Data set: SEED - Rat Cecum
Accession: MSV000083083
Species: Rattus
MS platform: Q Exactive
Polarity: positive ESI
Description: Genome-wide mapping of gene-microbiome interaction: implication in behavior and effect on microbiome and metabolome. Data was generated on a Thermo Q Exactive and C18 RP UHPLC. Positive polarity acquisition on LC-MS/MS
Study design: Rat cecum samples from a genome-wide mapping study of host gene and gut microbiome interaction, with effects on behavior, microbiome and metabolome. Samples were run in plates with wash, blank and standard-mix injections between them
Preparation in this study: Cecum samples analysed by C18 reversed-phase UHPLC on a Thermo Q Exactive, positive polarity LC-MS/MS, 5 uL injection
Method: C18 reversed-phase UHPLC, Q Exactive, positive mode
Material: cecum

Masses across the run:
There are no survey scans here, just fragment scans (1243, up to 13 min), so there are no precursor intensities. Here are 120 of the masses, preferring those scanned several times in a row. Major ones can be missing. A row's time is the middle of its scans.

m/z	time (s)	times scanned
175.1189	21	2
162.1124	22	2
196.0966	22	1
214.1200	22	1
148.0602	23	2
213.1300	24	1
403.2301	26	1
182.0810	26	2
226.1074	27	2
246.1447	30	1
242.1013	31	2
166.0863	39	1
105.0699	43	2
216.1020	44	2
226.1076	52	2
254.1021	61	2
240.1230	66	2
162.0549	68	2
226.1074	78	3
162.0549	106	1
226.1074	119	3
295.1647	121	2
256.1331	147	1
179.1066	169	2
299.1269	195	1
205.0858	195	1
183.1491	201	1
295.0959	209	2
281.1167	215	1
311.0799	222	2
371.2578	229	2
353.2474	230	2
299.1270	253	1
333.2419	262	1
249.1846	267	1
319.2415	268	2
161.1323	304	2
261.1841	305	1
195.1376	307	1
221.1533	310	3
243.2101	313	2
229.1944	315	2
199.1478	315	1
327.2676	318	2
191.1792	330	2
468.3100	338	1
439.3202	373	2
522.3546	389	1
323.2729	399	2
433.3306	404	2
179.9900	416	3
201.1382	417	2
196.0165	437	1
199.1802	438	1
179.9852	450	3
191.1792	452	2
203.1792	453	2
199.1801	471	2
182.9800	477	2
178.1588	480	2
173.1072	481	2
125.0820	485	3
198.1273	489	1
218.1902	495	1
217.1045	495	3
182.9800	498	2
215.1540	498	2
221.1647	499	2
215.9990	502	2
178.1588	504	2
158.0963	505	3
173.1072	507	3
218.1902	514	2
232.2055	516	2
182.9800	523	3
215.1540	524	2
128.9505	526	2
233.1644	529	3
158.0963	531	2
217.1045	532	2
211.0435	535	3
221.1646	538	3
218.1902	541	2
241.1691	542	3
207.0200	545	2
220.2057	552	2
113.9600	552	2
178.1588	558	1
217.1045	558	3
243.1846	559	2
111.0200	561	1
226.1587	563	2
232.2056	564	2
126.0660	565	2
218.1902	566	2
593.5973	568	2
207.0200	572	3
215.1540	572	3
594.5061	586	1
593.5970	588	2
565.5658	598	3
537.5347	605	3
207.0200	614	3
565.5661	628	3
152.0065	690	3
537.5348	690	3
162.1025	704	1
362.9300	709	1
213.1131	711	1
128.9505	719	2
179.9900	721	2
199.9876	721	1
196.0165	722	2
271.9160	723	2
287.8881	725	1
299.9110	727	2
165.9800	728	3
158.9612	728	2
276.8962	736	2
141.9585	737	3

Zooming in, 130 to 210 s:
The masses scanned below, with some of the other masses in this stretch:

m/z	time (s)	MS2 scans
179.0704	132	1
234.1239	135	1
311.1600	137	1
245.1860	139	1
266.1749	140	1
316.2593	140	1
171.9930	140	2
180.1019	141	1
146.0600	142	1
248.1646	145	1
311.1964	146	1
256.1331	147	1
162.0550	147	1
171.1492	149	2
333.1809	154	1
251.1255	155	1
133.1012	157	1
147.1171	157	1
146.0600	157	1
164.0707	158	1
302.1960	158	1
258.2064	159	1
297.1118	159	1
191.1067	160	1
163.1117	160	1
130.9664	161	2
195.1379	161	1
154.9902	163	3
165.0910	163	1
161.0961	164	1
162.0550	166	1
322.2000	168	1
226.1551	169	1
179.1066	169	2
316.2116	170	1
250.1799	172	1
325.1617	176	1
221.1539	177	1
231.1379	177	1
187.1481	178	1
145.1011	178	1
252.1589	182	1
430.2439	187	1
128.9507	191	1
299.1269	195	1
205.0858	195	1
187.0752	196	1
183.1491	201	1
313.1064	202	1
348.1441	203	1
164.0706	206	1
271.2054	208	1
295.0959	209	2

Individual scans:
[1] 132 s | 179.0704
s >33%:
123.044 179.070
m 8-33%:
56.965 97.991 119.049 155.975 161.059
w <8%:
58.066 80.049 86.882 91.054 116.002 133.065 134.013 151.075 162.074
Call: Ion C10H11O3+, likely [M+H]+ of C10H10O3; structure open. Confidence 0.76.
Peak assignments:
- 91.054: C7H7+ (C3H4O3 lost)
- 119.049: C8H7O+ (C2H4O2 lost)
- 123.044: C7H7O2+ (C3H4O lost)
- 133.065: C9H9O+ (CH2O2 lost)
- 151.075: C9H11O2+ (CO lost)
- 161.059: C10H9O2+ (H2O lost)
- 179.070: C10H11O3+ (precursor)
Chance of each structure for C10H10O3 [M+H]+:
- 5,6-dihydroxy-2-methyl-2,3-dihydroinden-1-one, CC1Cc2cc(O)c(O)cc2C1=O (0.09)
- Coniferyl aldehyde, COc1cc(C=CC=O)ccc1O (0.05)
- something else (0.86)

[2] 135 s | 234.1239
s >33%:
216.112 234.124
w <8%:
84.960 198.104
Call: Ion C12H16N3O2+, likely [M+H]+ of C12H15N3O2; structure open. A better scan would help confirm this. Confidence 0.82.
Peak assignments:
- 216.112: C12H14N3O+ (H2O lost)
- 234.124: C12H16N3O2+ (precursor)

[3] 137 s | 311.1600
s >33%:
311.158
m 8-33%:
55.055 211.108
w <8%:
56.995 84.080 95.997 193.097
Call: Ion C15H23N2O5+, likely [M+H]+ of C15H22N2O5; structure open. A better scan would help confirm this. Confidence 0.75.
Peak assignments:
- 55.055: C4H7+
- 84.080: C5H10N+
- 193.097: C10H13N2O2+ (C5H10O3 lost)
- 211.108: C10H15N2O3+ (C5H8O2 lost)
- 311.158: C15H23N2O5+ (precursor)

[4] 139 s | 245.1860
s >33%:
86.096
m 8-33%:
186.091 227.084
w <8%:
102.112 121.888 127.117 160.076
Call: Best ion formula, uncertain: C12H25N2O3+. Confidence 0.67. Likely class: Carboxylic acids and derivatives.
Peak assignments:
- 86.096: C5H12N+ (C7H13NO3 lost)
Chance of each structure for C12H24N2O3 [M+H]+:
- Leucylleucine, CC(C)CC(N)C(=O)NC(CC(C)C)C(=O)O (0.08)
- CCN(CC)CCC(=O)NC(C(=O)O)C(C)C (in silico) (0.04)
- H-Leu-Ile-OH, CCC(C)C(NC(=O)C(N)CC(C)C)C(=O)O (0.03)
- something else (0.85)

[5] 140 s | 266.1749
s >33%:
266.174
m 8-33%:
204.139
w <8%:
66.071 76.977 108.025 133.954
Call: Ion C15H24NO3+, likely [M+H]+ of C15H23NO3; structure open. Confidence 0.84.
Peak assignments:
- 204.139: C13H18NO+ (C2H6O2 lost)
- 266.174: C15H24NO3+ (precursor)

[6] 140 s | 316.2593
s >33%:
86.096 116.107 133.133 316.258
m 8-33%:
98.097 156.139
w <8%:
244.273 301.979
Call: Candidate ion formulas, none certain: C16H34N3O3+ 0.82. If right, neutral C16H33N3O3, [M+H]+. If C16H34N3O3+: peaks explained: 244.273 C14H34N3+, 156.139 C9H18NO+, 133.133 C6H17N2O+, 116.107 C6H14NO+, 98.097 C6H12N+, 86.096 C5H12N+. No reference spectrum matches.

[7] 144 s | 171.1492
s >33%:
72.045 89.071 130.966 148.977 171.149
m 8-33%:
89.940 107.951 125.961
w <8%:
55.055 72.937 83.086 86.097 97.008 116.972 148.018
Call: Best ion formula, uncertain: C9H19N2O+. Some main peaks are unassigned, so the spectrum may be mixed.

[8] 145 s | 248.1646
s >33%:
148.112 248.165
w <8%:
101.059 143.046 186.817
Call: Ion C15H22NO2+, likely [M+H]+ of C15H21NO2; structure open. Confidence 0.77.
Peak assignments:
- 101.059: C5H9O2+ (C10H13N lost)
- 148.112: C10H14N+ (C5H8O2 lost)
- 248.165: C15H22NO2+ (precursor)

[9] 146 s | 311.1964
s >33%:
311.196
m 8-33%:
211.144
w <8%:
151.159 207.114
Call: Best ion formula, uncertain: C16H27N2O4+. Confidence 0.74.
Peak assignments:
- 211.144: C11H19N2O2+ (C5H8O2 lost)
- 311.196: C16H27N2O4+ (precursor)
Chance of each structure for C16H28N2O5 [M+H-H2O]+:
- CCCC(NC(=O)OC(C)(C)C)C(OC(C)=O)C(=O)NC1CC1 (0.11)
- something else (0.89)

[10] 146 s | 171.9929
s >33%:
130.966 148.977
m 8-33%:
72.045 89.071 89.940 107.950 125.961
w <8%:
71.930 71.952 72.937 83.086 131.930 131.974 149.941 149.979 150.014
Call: Reads as inorganic or metal-containing ion. Confidence 0.80.

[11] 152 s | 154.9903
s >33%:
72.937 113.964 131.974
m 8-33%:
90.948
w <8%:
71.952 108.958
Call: Reads as inorganic or metal-containing ion. Confidence 0.80.

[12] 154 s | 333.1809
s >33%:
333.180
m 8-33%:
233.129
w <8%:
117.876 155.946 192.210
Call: Best ion formula, uncertain: C18H25N2O4+. Confidence 0.81.
Peak assignments:
- 233.129: C13H17N2O2+ (C5H8O2 lost)
- 333.180: C18H25N2O4+ (precursor)

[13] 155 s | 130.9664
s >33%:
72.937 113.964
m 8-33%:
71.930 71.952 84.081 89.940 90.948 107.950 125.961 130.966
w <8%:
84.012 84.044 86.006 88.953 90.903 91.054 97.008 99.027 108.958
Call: Reads as inorganic or metal-containing ion. Confidence 0.80.

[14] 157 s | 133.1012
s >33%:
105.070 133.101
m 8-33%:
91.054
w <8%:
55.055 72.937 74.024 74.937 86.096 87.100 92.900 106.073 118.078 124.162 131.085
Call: Precursor loses C2H4 to 105.070, C3H6 to 91.054. By mass alone: 131.085 C10H11+, 105.070 C8H9+, 91.054 C7H7+. Possible markers: 91.054 (benzyl or tropylium). Formula: undetermined. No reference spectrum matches.

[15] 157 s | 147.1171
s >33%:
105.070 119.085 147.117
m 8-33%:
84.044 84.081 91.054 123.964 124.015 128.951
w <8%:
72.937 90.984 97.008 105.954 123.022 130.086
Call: Precursor loses C2H4 to 119.085, C3H6 to 105.070, C4H8 to 91.054. By mass alone: 119.085 C9H11+, 105.070 C8H9+, 91.054 C7H7+. Possible markers: 91.054 (benzyl or tropylium). Formula: undetermined. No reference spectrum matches.

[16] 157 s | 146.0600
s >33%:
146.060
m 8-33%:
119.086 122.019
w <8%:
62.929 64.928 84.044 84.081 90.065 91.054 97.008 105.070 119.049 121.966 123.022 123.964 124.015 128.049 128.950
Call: Ion formula C9H8NO+; adduct and structure open.

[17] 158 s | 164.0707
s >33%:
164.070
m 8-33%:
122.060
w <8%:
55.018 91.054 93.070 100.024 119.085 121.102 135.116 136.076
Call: Best ion formula, uncertain: C9H10NO2+. Confidence 0.62.
Peak assignments:
- 55.018: C3H3O+ (C6H7NO lost)
- 91.054: C7H7+ (C2H3NO2 lost)
- 93.070: C7H9+ (C2HNO2 lost)
- 122.060: C7H8NO+ (C2H2O lost)
- 136.076: C8H10NO+ (CO lost)
- 164.070: C9H10NO2+ (precursor)
Chance of each structure for C9H9NO2 [M+H]+:
- 4-Acetamidobenzaldehyde, CC(=O)Nc1ccc(C=O)cc1 (0.06)
- 7-Hydroxy-3,4-dihydrocarbostyril, O=C1CCc2ccc(O)cc2N1 (0.04)
- something else (0.90)

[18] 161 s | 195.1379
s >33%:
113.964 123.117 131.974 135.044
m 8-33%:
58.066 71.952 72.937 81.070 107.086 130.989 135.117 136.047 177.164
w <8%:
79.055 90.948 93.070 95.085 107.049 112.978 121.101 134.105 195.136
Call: Ion C12H19O2+, likely [M+H]+ of C12H18O2; structure open. Some main peaks are unassigned, so the spectrum may be mixed.

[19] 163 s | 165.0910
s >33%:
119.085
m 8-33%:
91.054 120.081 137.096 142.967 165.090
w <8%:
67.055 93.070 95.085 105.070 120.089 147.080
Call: Precursor loses CO to 137.096, CH2O2 to 119.085. By mass alone: 137.096 C9H13O+, 120.081 C8H10N+, 119.085 C9H11+, 93.070 C7H9+, 91.054 C7H7+. Possible markers: 91.054 (benzyl or tropylium). Formula: undetermined. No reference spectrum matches.

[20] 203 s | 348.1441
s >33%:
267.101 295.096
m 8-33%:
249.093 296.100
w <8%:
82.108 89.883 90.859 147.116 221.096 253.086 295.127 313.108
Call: Ion C18H22NO6+, likely [M+NH4]+ of C18H18O6; structure open. Confidence 0.98.
Peak assignments:
- 221.096: C16H13O+
- 253.086: C16H13O3+
- 267.101: C17H15O3+
- 295.096: C18H15O4+ (2 H2O + NH3 lost)
- 313.108: C18H17O5+ (H2O + NH3 lost)

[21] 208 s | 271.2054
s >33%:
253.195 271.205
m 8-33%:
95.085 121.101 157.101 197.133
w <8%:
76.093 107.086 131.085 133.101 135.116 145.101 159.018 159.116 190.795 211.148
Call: Ion formula C19H27O+; adduct and structure open. Confidence 1.00.
Peak assignments:
- 95.085: C7H11+ (C12H16O lost)
- 107.086: C8H11+ (C11H16O lost)
- 121.101: C9H13+ (C10H14O lost)
- 131.085: C10H11+ (C9H16O lost)
- 133.101: C10H13+ (C9H14O lost)
- 135.116: C10H15+ (C9H12O lost)
- 145.101: C11H13+ (C8H14O lost)
- 157.101: C12H13+ (C7H14O lost)
- 159.116: C12H15+ (C7H12O lost)
- 197.133: C15H17+ (C4H10O lost)
- 211.148: C16H19+ (C3H8O lost)
- 253.195: C19H25+ (H2O lost)
- 271.205: C19H27O+ (precursor)
Chance of each structure:
- CC12CCC(O)CC1=CC=C1C2CCC2(C)C(O)CCC12 as [M+H-H2O]+ (0.18)
- CC12CCC3C(=CC=C4CCCCC43C)C1CCC2=O as [M+H]+ (0.06)
- CC1=C(C=CC2=CCCC3(C)C(O)CCC23)CC(O)CC1 as [M+H-H2O]+ (0.05)
- CC1=CC2=CCC3C(CCC4(C)C(=O)CCC34)C2CC1 as [M+H]+ (0.04)
- something else (0.67)

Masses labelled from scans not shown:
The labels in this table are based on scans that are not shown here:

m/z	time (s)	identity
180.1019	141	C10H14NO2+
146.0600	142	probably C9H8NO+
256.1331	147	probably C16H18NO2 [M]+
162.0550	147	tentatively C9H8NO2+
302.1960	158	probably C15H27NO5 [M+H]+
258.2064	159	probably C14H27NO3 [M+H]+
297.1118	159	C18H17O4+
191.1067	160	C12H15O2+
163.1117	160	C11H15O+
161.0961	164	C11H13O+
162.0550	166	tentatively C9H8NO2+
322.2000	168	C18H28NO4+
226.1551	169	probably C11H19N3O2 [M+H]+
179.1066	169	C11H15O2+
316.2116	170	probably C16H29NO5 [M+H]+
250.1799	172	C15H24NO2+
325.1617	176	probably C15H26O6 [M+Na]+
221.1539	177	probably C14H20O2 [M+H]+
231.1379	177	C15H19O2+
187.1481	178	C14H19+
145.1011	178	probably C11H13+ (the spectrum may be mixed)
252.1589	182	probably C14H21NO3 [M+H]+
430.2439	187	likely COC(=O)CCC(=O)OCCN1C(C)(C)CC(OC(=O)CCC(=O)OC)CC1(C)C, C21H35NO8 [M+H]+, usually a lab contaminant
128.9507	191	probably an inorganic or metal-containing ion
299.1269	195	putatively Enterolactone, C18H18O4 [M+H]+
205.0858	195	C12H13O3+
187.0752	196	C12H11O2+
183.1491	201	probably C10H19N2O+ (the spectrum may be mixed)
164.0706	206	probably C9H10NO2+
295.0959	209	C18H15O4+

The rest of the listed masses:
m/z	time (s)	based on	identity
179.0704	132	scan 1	probably C10H10O3 [M+H]+
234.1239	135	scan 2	probably C12H15N3O2 [M+H]+
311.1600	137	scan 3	probably C15H22N2O5 [M+H]+
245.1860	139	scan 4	tentatively C12H25N2O3+
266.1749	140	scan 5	probably C15H23NO3 [M+H]+
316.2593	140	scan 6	no label
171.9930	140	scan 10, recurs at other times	probably an inorganic or metal-containing ion (perhaps background, or a peak's tail)
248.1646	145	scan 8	probably C15H21NO2 [M+H]+
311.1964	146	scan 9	tentatively C16H27N2O4+
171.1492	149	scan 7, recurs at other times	tentatively C9H19N2O+ (the spectrum may be mixed) (perhaps background, or a peak's tail)
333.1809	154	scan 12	tentatively C18H25N2O4+
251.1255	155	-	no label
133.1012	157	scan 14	no label
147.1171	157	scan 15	no label
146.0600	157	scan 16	probably C9H8NO+
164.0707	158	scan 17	tentatively C9H10NO2+
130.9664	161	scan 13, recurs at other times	probably an inorganic or metal-containing ion (perhaps background, or a peak's tail)
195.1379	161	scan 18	probably C12H18O2 [M+H]+ (the spectrum may be mixed)
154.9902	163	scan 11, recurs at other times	probably an inorganic or metal-containing ion (perhaps background, or a peak's tail)
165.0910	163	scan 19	no label
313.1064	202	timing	probably [M+H-H2O]+ of the molecule that gives 348.1441 (C18H18O6)
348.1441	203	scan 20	probably C18H18O6 [M+NH4]+
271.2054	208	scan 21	C19H27O+

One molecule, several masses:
- At 203 s, 2 masses probably come from one molecule, C18H18O6: 348.1441 [M+NH4]+ and 313.1064 [M+H-H2O]+.